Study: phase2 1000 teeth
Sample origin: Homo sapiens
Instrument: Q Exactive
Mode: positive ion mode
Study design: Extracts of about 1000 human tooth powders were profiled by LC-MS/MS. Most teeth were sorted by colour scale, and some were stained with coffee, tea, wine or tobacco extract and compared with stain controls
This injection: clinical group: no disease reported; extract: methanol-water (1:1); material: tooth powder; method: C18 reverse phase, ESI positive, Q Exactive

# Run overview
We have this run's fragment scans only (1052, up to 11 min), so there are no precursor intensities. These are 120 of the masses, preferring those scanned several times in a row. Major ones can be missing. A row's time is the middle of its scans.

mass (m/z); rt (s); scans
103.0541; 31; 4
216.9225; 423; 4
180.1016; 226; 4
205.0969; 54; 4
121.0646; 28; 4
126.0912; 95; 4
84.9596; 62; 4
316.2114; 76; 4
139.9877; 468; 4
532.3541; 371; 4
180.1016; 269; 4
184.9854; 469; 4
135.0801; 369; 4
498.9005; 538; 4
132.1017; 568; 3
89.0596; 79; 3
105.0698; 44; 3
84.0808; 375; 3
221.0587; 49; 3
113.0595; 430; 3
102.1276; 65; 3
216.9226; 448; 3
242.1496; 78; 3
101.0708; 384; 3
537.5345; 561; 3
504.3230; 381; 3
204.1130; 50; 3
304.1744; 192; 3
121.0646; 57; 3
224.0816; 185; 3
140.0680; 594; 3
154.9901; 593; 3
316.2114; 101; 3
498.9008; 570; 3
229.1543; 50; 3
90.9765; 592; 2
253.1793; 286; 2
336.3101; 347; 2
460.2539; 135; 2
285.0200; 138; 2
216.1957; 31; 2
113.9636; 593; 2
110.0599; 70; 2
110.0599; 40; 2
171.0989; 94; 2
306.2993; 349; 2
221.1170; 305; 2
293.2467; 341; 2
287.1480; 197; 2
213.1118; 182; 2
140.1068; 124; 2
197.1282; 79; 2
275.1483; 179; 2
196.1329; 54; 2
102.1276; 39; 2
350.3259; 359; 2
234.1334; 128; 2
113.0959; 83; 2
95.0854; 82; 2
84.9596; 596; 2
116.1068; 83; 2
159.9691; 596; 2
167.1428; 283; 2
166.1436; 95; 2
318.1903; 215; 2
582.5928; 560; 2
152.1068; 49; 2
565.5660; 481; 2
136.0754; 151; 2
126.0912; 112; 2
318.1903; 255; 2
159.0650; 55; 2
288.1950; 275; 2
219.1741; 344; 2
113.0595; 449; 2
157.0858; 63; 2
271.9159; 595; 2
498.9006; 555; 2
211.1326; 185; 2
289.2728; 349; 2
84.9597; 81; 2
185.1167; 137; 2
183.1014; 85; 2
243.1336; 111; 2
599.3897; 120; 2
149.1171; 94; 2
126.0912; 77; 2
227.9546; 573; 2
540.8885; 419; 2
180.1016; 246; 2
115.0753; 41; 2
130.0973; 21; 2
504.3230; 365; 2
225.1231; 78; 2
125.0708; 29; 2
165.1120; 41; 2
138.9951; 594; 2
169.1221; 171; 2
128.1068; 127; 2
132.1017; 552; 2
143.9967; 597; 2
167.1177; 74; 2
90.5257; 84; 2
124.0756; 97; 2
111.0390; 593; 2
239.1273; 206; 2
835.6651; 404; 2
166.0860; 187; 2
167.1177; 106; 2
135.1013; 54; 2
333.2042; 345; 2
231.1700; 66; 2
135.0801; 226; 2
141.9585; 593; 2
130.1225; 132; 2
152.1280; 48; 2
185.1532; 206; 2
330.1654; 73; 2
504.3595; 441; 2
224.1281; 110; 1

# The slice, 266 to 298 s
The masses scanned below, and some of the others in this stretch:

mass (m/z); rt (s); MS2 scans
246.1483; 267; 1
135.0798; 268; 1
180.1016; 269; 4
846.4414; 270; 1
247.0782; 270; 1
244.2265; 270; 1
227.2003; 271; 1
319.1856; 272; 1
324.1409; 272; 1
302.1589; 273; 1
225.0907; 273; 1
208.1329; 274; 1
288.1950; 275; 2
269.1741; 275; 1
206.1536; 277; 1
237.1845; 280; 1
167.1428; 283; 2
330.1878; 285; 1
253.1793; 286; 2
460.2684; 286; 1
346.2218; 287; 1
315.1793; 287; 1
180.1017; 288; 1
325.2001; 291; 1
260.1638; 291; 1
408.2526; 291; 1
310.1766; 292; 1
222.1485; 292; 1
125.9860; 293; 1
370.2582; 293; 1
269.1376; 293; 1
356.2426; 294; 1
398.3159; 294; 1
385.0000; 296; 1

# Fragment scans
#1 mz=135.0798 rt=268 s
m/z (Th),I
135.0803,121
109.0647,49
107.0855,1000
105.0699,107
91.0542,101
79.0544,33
Ion C9H11O+, likely [M+H]+ of C9H10O; structure open.
Possible structures for C9H10O [M+H]+ (probability): 3,4-Dimethylbenzaldehyde, Cc1ccc(C=O)cc1C, p=0.15; 2,4-Dimethylbenzaldehyde, Cc1ccc(C=O)c(C)c1, p=0.07; 3,5-Dimethylbenzaldehyde, Cc1cc(C)cc(C=O)c1, p=0.04; something else, p=0.74
Fragment ions: 91.0542 C7H7+ loss of C2H4O; 105.0699 C8H9+ loss of CH2O; 107.0855 C8H11+ loss of CO; 109.0647 C7H9O+ loss of C2H2; 135.0803 precursor

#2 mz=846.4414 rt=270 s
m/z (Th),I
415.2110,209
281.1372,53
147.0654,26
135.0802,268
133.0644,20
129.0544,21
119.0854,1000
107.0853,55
Tentatively Dimethyldibenzylidene sorbitol, Cc1ccc(C2OC3COC(c4ccc(C)c(C)c4)OC3C(C(O)CO)O2)cc1C or a related isomer (C24H30O6, [2M+NH4]+). Another ion of the same compound would help confirm this.
Fragment ions: 107.0853 C8H11+; 119.0854 C9H11+; 135.0802 C9H11O+; 281.1372 C15H21O5+; 415.2110 C24H31O6+

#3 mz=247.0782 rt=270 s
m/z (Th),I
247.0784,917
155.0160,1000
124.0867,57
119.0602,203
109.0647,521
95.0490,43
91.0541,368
[M+H]+ of C14H14O2S, probably 1-methyl-4-(4-methylphenyl)sulfonylbenzene, Cc1ccc(S(=O)(=O)c2ccc(C)cc2)cc1.
Possible structures for C14H14O2S [M+H]+ (probability): 1-methyl-4-(4-methylphenyl)sulfonylbenzene, Cc1ccc(S(=O)(=O)c2ccc(C)cc2)cc1, p=0.73; something else, p=0.27
Fragment ions: 91.0541 C7H7+ (*c1ccc(C)cc1); 95.0490 C6H7O+ loss of C8H8OS; 109.0647 C7H9O+ loss of C7H6OS; 155.0160 C7H7O2S+ (*S(=O)(=O)c1ccc(C)cc1); 247.0784 precursor

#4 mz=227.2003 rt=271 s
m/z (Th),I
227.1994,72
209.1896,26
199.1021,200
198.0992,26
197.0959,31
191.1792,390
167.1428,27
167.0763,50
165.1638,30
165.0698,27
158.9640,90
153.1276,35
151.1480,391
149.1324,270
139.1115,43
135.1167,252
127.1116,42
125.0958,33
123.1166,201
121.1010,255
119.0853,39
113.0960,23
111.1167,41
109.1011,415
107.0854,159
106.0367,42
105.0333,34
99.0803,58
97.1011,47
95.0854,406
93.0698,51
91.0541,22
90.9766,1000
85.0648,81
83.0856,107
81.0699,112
Ion C14H27O2+, likely [M+H]+ of C14H26O2; structure open.
Fragment ions: 81.0699 C6H9+ loss of C8H18O2; 83.0856 C6H11+ loss of C8H16O2; 85.0648 C5H9O+ loss of C9H18O; 93.0698 C7H9+; 95.0854 C7H11+ loss of C7H16O2; 97.1011 C7H13+ loss of C7H14O2; 99.0803 C6H11O+ loss of C8H16O; 107.0854 C8H11+; 109.1011 C8H13+ loss of C6H14O2; 111.1167 C8H15+ loss of C6H12O2; 121.1010 C9H13+; 123.1166 C9H15+ loss of C5H12O2; 127.1116 C8H15O+ loss of C6H12O; 139.1115 C9H15O+ loss of C5H12O; 149.1324 C11H17+; 151.1480 C11H19+ loss of C3H8O2; 191.1792 C14H23+ loss of 2 H2O; 227.1994 precursor

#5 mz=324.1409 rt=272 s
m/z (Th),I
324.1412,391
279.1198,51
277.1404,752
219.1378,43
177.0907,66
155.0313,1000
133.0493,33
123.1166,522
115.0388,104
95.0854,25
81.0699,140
Ion C14H23NNaO6+, likely [M+Na]+ of C14H23NO6; structure open.
Fragment ions: 81.0699 C6H9+; 115.0388 C5H7O3+; 123.1166 C9H15+; 155.0313 C5H8NaO4+ loss of C9H15NO2; 177.0907 C11H13O2+; 279.1198 C13H20NaO5+ loss of CH3NO; 324.1412 precursor

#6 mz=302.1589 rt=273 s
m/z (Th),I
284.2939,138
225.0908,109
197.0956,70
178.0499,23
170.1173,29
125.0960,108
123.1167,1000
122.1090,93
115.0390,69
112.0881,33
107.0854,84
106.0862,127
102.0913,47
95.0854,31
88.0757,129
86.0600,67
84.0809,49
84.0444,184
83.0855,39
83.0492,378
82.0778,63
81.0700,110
Comes out with scan 5, and together they fit one molecule, C14H23NO6, as [M+Na]+ there and [M+H]+ here. So this ion is probably C14H24NO6+.
Fragment ions: 81.0700 C6H9+; 83.0492 C5H7O+; 84.0444 C4H6NO+; 84.0809 C5H10N+; 86.0600 C4H8NO+; 88.0757 C4H10NO+; 102.0913 C5H12NO+; 106.0862 C4H12NO2+ loss of C10H12O4; 107.0854 C8H11+ loss of C6H13NO6; 115.0390 C5H7O3+ loss of C9H17NO3; 123.1167 C9H15+ loss of C5H9NO6; 125.0960 C8H13O+ loss of C6H11NO5

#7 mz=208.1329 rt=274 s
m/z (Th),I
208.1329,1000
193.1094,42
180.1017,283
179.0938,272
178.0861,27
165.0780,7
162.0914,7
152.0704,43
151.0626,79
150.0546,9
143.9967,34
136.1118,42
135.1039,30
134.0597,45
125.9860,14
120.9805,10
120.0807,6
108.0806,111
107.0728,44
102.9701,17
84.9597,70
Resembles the [M+H]+ spectrum of m-Cumenyl methylcarbamate (CNC(=O)Oc1cccc(C(C)C)c1, m/z 194.1176); the precursor differs by +CH2. (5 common, 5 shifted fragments) So [M+H]+ of C12H17NO2. Probably one more CH2 (methylated form or homolog); the site is not known. Treat the relationship as a lead only.
Fragment ions: 107.0728 C7H9N+•; 134.0597 C8H8NO+ loss of C4H10O; 135.1039 C9H13N+•; 136.1118 C9H14N+ loss of C3H4O2; 150.0546 C8H8NO2+ loss of C4H10; 151.0626 C8H9NO2+•; 162.0914 C10H12NO+ loss of C2H6O; 178.0861 C10H12NO2+ loss of C2H6; 179.0938 C10H13NO2+•; 180.1017 C10H14NO2+ loss of C2H4; 193.1094 C11H15NO2+•; 208.1329 precursor

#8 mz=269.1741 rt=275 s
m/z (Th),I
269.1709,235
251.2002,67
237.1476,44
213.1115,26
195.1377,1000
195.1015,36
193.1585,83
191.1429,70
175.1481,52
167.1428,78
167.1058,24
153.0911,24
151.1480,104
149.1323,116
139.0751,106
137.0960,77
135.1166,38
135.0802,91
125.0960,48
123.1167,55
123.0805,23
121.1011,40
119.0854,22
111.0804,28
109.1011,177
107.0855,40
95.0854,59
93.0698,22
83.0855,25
Ion C15H25O4+, likely [M+H]+ of C15H24O4; structure open.
Fragment ions: 95.0854 C7H11+ loss of C8H14O4; 109.1011 C8H13+ loss of C7H12O4; 121.1011 C9H13+ loss of C6H12O4; 123.1167 C9H15+ loss of C6H10O4; 125.0960 C8H13O+ loss of C7H12O3; 135.0802 C9H11O+ loss of C6H14O3; 137.0960 C9H13O+ loss of C6H12O3; 139.0751 C8H11O2+ loss of C7H14O2; 149.1323 C11H17+ loss of C4H8O4; 151.1480 C11H19+ loss of C4H6O4; 167.1428 C11H19O+ loss of C4H6O3; 175.1481 C13H19+ loss of C2H6O4; 191.1429 C13H19O+ loss of C2H6O3; 193.1585 C13H21O+ loss of C2H4O3; 195.1377 C12H19O2+ loss of C3H6O2; 237.1476 C14H21O3+ loss of CH4O

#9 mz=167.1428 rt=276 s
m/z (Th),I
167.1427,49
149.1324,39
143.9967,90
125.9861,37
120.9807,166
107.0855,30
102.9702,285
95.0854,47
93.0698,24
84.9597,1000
The ion is C11H19O+. Some main peaks are unassigned, so the spectrum may be mixed.

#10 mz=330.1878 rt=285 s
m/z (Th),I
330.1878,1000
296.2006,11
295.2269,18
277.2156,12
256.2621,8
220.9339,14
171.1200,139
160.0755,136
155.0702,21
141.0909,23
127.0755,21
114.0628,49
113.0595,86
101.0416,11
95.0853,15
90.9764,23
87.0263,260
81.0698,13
Small ions: 127.0755 C7H11O2+, 113.0595 C6H9O2+, 95.0853 C7H11+, 81.0698 C6H9+. Tentative formulas, best first: C20H28NOS+, score 0.18.

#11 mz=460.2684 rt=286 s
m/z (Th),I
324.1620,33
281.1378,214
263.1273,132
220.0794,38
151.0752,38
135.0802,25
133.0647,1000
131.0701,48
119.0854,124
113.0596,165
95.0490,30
Best ion formula, uncertain: C26H38NO6+.
Fragment ions: 113.0596 C6H9O2+; 119.0854 C9H11+; 131.0701 C6H11O3+; 133.0647 C9H9O+; 263.1273 C15H19O4+ loss of C11H19NO2; 281.1378 C15H21O5+ loss of C11H17NO

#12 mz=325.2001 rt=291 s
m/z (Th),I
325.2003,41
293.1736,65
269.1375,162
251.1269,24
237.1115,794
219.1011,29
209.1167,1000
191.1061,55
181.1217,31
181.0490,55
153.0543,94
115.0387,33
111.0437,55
Ion C18H29O5+, likely [M+H]+ of C18H28O5; structure open.
Fragment ions: 111.0437 C6H7O2+; 153.0543 C8H9O3+ loss of C10H20O2; 181.0490 C9H9O4+ loss of C9H20O; 191.1061 C12H15O2+ loss of C6H14O3; 209.1167 C12H17O3+ loss of C6H12O2; 237.1115 C13H17O4+ loss of C5H12O; 269.1375 C14H21O5+ loss of C4H8; 293.1736 C17H25O4+ loss of CH4O; 325.2003 precursor

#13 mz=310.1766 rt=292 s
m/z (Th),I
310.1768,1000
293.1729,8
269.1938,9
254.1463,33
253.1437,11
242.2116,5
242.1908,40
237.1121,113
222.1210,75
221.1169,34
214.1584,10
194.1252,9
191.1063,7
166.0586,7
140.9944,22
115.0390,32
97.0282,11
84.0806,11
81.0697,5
Best ion formula, uncertain: C18H25NNaO2+. Another ion of the same compound would help confirm this.
Fragment ions: 81.0697 C6H9+; 84.0806 C5H10N+; 97.0282 C5H5O2+; 115.0390 C6H6NNa+•; 191.1063 C12H15O2+ loss of C6H10NNa; 214.1584 C15H20N+ loss of C3H5NaO2; 221.1169 C14H16NNa+•; 237.1121 C14H16NNaO+•; 242.1908 C17H24N+ loss of CHNaO2; 253.1437 C15H20NNaO+•; 310.1768 precursor

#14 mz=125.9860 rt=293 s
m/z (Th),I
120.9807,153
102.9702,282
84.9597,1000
Probably not a sample metabolite as such: calcium adduct ion, CaC3H4NO2+.

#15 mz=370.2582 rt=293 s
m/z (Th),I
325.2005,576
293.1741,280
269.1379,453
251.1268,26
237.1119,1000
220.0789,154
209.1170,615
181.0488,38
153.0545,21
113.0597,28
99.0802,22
The ion is C20H36NO5+. This scan alone may not settle the call.
Possible structures for C20H32O5 [M+NH4]+ (probability): PGI2, CCCCCC(O)C=CC1C(O)CC2OC(=CCCCC(=O)O)CC21, p=0.14; Prostaglandin E2, CCCCCC(O)C=CC1C(O)CC(=O)C1CC=CCCCC(=O)O, p=0.09; CC(C)(C)OC(=O)OC12CC3CC(C1)CC(C(=O)OC(C)(C)C)(C3)C2, p=0.03; something else, p=0.74
Fragment ions: 209.1170 C12H17O3+ loss of C8H19NO2; 269.1379 C14H21O5+ loss of C6H15N; 293.1741 C17H25O4+; 325.2005 C18H29O5+ loss of C2H7N

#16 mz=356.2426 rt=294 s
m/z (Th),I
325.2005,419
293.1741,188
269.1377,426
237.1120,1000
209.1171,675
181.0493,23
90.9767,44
Ion C19H34NO5+, likely [M+NH4]+ of C19H30O5; structure open. This scan alone may not settle the call.
Fragment ions: 209.1171 C12H17O3+ loss of C7H17NO2; 269.1377 C14H21O5+ loss of C5H13N; 293.1741 C17H25O4+; 325.2005 C18H29O5+ loss of CH5N

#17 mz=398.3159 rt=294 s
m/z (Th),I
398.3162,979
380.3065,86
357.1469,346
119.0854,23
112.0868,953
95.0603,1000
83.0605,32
Ion C25H40N3O+, likely [M+H]+ of C25H39N3O; structure open. Class: Fatty Acyls.
Fragment ions: 95.0603 C5H7N2+; 112.0868 C5H10N3+; 380.3065 C25H38N3+ loss of H2O; 398.3162 precursor

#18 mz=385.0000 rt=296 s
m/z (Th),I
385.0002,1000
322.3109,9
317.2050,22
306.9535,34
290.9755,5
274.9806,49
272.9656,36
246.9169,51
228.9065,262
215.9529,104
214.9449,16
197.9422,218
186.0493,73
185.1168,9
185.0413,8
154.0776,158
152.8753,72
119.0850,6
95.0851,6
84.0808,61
Reads as inorganic or metal-containing ion.

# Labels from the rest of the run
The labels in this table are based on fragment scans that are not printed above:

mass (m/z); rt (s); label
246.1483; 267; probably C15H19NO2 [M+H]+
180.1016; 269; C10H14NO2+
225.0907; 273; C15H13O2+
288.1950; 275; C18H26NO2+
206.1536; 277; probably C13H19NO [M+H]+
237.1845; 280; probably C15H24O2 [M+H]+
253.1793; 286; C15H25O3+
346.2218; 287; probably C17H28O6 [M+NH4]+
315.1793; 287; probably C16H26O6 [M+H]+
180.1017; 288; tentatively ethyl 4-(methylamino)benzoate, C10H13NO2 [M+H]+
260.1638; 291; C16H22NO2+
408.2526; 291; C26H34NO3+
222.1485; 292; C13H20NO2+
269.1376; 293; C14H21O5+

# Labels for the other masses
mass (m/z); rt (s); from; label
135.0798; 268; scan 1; probably C9H10O [M+H]+
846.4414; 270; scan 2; tentatively Dimethyldibenzylidene sorbitol or an isomer, C24H30O6 [2M+NH4]+
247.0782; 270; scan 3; likely 1-methyl-4-(4-methylphenyl)sulfonylbenzene, C14H14O2S [M+H]+, usually a lab contaminant
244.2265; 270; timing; probably [M+NH4]+ of the molecule that gives 227.2003 (C14H26O2)
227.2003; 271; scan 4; probably C14H26O2 [M+H]+
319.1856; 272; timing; probably [M+NH4]+ of the molecule that gives 324.1409 (C14H23NO6)
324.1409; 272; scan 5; probably C14H23NO6 [M+Na]+
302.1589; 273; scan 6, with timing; probably [M+H]+ of the molecule that gives 324.1409 (C14H23NO6)
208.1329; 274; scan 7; probably C12H17NO2 [M+H]+
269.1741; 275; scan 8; probably C15H24O4 [M+H]+
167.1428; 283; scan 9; probably C11H19O+ (the spectrum may be mixed)
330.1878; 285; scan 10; unlabelled
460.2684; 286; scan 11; tentatively C26H38NO6+
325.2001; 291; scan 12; probably C18H28O5 [M+H]+
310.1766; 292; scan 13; tentatively C18H25NNaO2+
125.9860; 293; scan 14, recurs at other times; probably a calcium adduct ion (perhaps background, or a peak's tail)
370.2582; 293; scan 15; probably C20H36NO5+
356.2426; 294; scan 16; probably C19H30O5 [M+NH4]+
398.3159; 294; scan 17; probably C25H39N3O [M+H]+
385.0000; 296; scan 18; probably an inorganic or metal-containing ion

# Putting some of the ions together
- At 271 s, 2 masses probably come from one molecule, C14H26O2: 227.2003 [M+H]+ and 244.2265 [M+NH4]+.
- At 272 s, 3 masses probably come from one molecule, C14H23NO6: 324.1409 [M+Na]+, 302.1589 [M+H]+ and 319.1856 [M+NH4]+.